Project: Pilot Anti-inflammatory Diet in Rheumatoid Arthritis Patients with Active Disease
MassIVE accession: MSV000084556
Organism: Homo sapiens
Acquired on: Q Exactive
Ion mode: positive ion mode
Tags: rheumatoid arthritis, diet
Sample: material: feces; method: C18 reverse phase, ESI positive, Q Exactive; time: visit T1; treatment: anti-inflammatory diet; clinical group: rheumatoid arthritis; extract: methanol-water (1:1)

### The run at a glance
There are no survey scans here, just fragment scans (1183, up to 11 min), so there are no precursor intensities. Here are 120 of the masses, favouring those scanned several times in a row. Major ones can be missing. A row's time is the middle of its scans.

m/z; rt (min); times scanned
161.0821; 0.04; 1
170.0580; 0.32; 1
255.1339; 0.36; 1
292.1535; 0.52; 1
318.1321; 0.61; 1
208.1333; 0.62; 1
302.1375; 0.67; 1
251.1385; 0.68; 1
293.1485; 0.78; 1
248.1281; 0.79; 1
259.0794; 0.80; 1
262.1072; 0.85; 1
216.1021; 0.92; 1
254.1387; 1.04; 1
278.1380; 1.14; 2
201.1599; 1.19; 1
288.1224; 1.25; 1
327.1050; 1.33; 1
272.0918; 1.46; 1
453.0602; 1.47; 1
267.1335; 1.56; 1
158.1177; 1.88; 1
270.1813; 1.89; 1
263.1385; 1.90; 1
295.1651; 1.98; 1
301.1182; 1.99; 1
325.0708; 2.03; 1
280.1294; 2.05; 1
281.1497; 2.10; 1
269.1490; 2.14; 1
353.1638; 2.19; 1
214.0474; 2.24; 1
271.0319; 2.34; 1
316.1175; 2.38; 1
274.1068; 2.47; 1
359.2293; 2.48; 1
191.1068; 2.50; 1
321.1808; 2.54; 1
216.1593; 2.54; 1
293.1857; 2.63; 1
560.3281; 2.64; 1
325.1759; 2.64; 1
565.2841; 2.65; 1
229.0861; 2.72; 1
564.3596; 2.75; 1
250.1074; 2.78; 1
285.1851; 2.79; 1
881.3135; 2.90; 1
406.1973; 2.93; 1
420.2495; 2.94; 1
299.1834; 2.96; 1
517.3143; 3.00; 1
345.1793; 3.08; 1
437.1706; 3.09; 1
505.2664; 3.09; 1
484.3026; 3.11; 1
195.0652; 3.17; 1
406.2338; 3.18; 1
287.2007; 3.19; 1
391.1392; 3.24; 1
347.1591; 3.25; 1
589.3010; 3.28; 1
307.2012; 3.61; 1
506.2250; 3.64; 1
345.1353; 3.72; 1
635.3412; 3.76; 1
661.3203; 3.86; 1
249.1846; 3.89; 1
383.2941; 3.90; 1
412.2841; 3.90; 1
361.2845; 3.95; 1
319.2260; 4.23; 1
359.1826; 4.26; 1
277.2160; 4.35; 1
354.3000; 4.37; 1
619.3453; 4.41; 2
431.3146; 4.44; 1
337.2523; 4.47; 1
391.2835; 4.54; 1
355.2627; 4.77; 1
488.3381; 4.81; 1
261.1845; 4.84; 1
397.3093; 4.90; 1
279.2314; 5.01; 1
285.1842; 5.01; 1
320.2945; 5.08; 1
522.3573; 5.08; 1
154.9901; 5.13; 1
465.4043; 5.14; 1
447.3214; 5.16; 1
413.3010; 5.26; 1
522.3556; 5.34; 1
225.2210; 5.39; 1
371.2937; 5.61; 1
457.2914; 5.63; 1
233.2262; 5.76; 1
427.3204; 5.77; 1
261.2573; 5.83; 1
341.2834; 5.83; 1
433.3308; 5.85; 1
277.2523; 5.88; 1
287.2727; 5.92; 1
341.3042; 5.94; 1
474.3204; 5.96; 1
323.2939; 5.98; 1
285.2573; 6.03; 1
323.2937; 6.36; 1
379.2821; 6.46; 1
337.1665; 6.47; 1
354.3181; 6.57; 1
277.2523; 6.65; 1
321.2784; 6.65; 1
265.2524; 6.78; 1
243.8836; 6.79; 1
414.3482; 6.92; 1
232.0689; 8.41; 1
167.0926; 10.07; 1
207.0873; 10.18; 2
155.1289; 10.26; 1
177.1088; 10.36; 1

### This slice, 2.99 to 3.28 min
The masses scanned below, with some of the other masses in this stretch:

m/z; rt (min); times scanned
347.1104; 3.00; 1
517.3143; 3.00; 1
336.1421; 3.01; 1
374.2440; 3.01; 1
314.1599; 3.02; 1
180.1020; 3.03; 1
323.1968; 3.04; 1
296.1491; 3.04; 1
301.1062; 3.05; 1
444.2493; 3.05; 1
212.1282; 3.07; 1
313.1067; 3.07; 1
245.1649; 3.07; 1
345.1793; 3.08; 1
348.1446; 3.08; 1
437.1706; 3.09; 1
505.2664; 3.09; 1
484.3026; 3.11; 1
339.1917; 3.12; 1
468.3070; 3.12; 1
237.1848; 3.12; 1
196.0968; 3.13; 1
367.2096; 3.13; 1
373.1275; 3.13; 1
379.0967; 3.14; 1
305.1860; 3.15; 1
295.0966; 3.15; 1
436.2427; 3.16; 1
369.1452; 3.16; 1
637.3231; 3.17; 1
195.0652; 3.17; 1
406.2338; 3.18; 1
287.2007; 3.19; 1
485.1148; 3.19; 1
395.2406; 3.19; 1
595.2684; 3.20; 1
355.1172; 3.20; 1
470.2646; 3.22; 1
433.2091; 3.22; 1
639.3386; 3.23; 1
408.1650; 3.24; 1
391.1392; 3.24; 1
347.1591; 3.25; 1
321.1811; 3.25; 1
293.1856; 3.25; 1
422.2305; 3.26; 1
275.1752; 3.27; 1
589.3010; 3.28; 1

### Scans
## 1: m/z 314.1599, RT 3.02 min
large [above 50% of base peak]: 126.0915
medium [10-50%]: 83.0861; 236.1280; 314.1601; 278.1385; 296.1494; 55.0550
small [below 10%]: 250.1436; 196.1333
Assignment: Ion formula C15H24NO6+; adduct and structure open. (p = 0.97)

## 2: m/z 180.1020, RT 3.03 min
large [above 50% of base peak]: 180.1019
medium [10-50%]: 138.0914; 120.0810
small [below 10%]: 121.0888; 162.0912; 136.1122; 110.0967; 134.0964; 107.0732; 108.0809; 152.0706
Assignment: Ion formula C10H14NO2+; adduct and structure open. (p = 0.99)

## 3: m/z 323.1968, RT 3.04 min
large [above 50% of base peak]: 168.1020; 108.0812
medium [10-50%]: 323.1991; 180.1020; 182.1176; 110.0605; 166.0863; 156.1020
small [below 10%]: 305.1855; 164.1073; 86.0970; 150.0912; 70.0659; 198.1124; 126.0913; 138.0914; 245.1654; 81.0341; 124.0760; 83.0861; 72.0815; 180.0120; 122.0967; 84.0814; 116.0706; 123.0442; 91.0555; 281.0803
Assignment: Ion formula probably C17H27N2O4+. (p = 0.64)

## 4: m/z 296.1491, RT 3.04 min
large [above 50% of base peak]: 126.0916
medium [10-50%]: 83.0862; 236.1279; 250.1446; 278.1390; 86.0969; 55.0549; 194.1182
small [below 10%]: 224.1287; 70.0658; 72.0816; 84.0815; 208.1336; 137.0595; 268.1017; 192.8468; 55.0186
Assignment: Ion formula C15H22NO5+; adduct and structure open. (p = 0.97)

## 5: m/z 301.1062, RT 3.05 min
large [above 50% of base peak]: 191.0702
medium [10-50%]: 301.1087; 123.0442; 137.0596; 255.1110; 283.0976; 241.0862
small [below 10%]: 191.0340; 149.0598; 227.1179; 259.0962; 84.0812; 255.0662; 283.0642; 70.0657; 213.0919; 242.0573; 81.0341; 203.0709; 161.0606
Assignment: Ion formula probably C17H17O5+. (p = 0.82).
Structure candidates for C17H16O5 [M+H]+, most likely first: 2',4'-dihydroxy-3,4-dimethoxychalcone, COc1ccc(C=CC(=O)c2ccc(O)cc2O)cc1OC, p=8% | CC(=O)Oc1ccc(C2CCc3ccc(O)cc3O2)c(O)c1, p=4% | other, p=88%

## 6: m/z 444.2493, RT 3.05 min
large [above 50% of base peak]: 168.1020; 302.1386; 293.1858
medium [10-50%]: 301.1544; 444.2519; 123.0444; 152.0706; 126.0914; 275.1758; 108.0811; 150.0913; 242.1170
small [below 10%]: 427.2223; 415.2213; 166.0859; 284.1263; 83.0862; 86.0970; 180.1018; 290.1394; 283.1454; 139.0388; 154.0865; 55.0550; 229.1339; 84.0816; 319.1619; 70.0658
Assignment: Ion formula probably C24H34N3O5+. (p = 0.78)

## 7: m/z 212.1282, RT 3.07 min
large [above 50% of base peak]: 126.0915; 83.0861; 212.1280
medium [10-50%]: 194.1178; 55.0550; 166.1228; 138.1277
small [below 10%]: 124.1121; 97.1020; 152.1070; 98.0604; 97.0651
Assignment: Ion formula C11H18NO3+; adduct and structure open. (p = 1.00)

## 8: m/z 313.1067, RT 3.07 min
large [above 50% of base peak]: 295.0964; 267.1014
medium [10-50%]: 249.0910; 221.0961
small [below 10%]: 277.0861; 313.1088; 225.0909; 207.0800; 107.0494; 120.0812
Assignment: Ion C18H17O5+, likely [M+H]+ of C18H16O5; structure open. (p = 0.89)

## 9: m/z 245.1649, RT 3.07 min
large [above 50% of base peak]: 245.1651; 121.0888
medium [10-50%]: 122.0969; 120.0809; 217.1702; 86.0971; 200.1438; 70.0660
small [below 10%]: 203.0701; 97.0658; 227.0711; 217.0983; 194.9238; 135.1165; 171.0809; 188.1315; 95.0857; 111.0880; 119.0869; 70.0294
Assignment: Ion formula probably C15H21N2O+. (p = 0.82)

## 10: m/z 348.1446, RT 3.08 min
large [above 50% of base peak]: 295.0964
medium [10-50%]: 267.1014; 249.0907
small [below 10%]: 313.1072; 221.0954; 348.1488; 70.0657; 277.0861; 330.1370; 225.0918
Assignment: Ion C18H22NO6+, likely [M+NH4]+ of C18H18O6; structure open. (p = 0.96).
Structure candidates for C18H18O6 [M+NH4]+, most likely first: O=C(O)CCc1ccc(O)c(-c2cc(CCC(=O)O)ccc2O)c1, p=9% | 2,2-bis(3-hydroxyphenyl)hexanedioic acid, O=C(O)CCCC(C(=O)O)(c1cccc(O)c1)c1cccc(O)c1, p=4% | O=C(O)CCc1cccc(O)c1-c1c(O)cccc1CCC(=O)O (in silico), p=3% | other, p=84%

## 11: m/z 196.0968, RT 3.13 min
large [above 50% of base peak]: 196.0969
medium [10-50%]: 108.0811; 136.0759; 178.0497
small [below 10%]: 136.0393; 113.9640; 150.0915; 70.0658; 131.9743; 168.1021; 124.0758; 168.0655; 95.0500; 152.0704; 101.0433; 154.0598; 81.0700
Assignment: Neutral losses: CH2O2 to 150.0915, C2H4O2 to 136.0759. Ion C10H14NO3+, likely [M+H]+ of C10H13NO3; structure open. (p = 0.86).
Structure candidates for C10H13NO3 [M+H]+, most likely first: 3-(5-formyl-2,4-dimethyl-1H-pyrrol-3-yl)propanoic acid, Cc1[nH]c(C=O)c(C)c1CCC(=O)O, p=47% | 3-(2-formyl-4,5-dimethyl-1H-pyrrol-3-yl)propanoic acid, Cc1[nH]c(C=O)c(CCC(=O)O)c1C, p=4% | 3-(4-ethyl-5-formyl-1H-pyrrol-3-yl)propanoic acid, CCc1c(CCC(=O)O)c[nH]c1C=O, p=3% | 3-(3-formyl-2,4-dimethylpyrrol-1-yl)propanoic acid, Cc1cn(CCC(=O)O)c(C)c1C=O, p=3% | other, p=43%

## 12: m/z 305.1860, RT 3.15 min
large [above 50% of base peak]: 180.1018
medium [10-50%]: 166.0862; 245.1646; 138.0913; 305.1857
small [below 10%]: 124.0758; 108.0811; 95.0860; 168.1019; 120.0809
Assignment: Ion formula C17H25N2O3+; adduct and structure open. (p = 0.98)

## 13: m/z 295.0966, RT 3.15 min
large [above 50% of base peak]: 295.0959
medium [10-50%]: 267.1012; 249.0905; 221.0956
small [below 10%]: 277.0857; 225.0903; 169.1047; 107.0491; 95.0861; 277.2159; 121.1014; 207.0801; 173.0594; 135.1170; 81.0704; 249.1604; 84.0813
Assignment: Comes out with scan 8, and the two masses fit one molecule, C18H16O5, as [M+H]+ there and [M+H-H2O]+ here. The ion is then C18H15O4+.

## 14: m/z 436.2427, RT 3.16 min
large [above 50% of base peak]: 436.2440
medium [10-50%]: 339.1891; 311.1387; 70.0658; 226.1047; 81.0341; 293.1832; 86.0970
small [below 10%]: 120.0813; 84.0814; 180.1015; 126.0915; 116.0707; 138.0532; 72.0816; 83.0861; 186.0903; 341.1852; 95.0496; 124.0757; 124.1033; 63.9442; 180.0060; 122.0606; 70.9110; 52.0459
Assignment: By mass alone: 120.0813 C8H10N+, 86.0970 C5H12N+, 84.0814 C5H10N+, 81.0341 C5H5O+, 70.0658 C4H8N+. Commonly read as 120.0813 (phenylalanine immonium), 86.0970 (leucine or isoleucine immonium), 84.0814 (lysine or pipecolate immonium), though other structures fit.

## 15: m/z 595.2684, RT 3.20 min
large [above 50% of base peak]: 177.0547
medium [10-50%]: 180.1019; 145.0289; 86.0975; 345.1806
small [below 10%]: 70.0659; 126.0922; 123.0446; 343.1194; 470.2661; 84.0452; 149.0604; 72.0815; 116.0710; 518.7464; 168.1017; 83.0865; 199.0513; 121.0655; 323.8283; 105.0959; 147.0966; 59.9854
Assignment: By mass alone: 123.0446 C7H7O2+, 116.0710 C5H10NO2+, 84.0452 C4H6NO+, 72.0815 C4H10N+. Tentative formulas, best first: C29H43N2O9S+, score 0.09.

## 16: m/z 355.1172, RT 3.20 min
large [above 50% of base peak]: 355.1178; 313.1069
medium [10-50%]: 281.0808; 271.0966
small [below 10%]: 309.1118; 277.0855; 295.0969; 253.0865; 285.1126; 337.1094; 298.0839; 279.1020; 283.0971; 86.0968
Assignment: Ion formula C20H19O6+; adduct and structure open. (p = 1.00).
Structure candidates for C20H18O6 [M+H]+, most likely first: Triacetyl resveratrol, CC(=O)Oc1ccc(C=Cc2cc(OC(C)=O)cc(OC(C)=O)c2)cc1, p=10% | COc1cc(C=CC=O)cc(-c2cc(C=CC=O)cc(OC)c2O)c1O, p=7% | COc1cc(-c2oc3c(OC)cc(C=CCO)cc3c2C=O)ccc1O, p=4% | other, p=79%

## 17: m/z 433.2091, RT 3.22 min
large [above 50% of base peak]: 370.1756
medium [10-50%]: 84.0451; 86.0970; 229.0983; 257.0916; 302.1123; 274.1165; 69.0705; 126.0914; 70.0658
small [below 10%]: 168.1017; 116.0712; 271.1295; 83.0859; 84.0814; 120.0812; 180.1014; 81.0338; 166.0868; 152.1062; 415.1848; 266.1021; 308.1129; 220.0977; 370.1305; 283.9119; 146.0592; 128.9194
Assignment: Ion formula probably C21H29N4O6+. (p = 0.81)

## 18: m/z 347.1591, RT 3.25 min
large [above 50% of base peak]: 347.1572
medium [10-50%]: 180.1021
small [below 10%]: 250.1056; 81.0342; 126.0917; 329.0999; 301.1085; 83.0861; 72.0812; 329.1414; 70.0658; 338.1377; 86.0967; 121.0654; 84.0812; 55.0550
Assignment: By mass alone: 126.0917 C7H12NO+, 83.0861 C6H11+, 81.0342 C5H5O+, 72.0812 C4H10N+, 70.0658 C4H8N+.

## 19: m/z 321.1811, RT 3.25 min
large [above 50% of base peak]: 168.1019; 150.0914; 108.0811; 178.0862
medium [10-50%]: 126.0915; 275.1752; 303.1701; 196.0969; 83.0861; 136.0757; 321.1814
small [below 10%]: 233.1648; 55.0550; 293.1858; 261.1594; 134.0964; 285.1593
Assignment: Ion C17H25N2O4+, likely [M+H]+ of C17H24N2O4; structure open. (p = 0.92)

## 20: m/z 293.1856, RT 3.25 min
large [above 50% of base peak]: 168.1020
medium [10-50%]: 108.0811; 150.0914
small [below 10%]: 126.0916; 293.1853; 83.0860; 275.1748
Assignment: Ion formula C16H25N2O3+; adduct and structure open. (p = 0.98)

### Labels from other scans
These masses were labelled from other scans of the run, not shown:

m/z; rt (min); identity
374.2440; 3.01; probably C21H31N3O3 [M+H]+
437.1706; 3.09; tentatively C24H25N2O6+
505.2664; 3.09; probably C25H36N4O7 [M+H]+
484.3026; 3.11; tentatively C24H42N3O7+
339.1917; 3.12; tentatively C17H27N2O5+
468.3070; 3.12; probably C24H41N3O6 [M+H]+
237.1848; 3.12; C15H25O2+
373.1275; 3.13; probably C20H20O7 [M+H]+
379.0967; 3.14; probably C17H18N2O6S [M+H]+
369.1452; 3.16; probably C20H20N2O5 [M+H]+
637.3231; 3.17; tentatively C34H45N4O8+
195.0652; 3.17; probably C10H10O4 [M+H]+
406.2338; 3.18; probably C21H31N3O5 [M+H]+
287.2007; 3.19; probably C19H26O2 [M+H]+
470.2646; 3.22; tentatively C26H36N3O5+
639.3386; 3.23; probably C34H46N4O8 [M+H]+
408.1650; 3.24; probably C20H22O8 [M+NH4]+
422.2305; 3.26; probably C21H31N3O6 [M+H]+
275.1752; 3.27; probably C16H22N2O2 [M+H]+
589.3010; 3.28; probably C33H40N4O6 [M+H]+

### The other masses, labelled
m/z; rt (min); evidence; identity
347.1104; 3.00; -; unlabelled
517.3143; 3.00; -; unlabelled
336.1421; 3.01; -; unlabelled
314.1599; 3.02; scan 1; C15H24NO6+
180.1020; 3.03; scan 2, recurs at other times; C10H14NO2+ (perhaps background, or a peak's tail)
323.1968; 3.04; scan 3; tentatively C17H27N2O4+
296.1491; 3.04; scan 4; C15H22NO5+
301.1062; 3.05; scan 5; tentatively C17H17O5+
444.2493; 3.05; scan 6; tentatively C24H34N3O5+
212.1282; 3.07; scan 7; C11H18NO3+
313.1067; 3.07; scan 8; probably C18H16O5 [M+H]+
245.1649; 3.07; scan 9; tentatively C15H21N2O+
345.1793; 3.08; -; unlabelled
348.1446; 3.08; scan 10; probably C18H18O6 [M+NH4]+
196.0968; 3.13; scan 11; probably C10H13NO3 [M+H]+
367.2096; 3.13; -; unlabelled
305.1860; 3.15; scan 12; C17H25N2O3+
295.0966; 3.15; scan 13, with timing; probably [M+H-H2O]+ of the molecule that gives 313.1067 (C18H16O5)
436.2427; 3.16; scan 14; unlabelled
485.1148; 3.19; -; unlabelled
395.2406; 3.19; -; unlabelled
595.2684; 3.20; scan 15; unlabelled
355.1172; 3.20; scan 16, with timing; probably [M+H-2H2O]+ of the molecule that gives 408.1650 (C20H22O8)
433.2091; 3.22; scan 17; tentatively C21H29N4O6+
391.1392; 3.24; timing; probably [M+H]+ of the molecule that gives 408.1650 (C20H22O8)
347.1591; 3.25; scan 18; unlabelled
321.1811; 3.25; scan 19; probably C17H24N2O4 [M+H]+
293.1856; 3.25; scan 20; C16H25N2O3+

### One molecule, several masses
- At 3.07 min, 2 masses probably come from one molecule, C18H16O5: 313.1067 [M+H]+ and 295.0966 [M+H-H2O]+.
- At 3.24 min, 3 masses probably come from one molecule, C20H22O8: 408.1650 [M+NH4]+, 391.1392 [M+H]+ and 355.1172 [M+H-2H2O]+.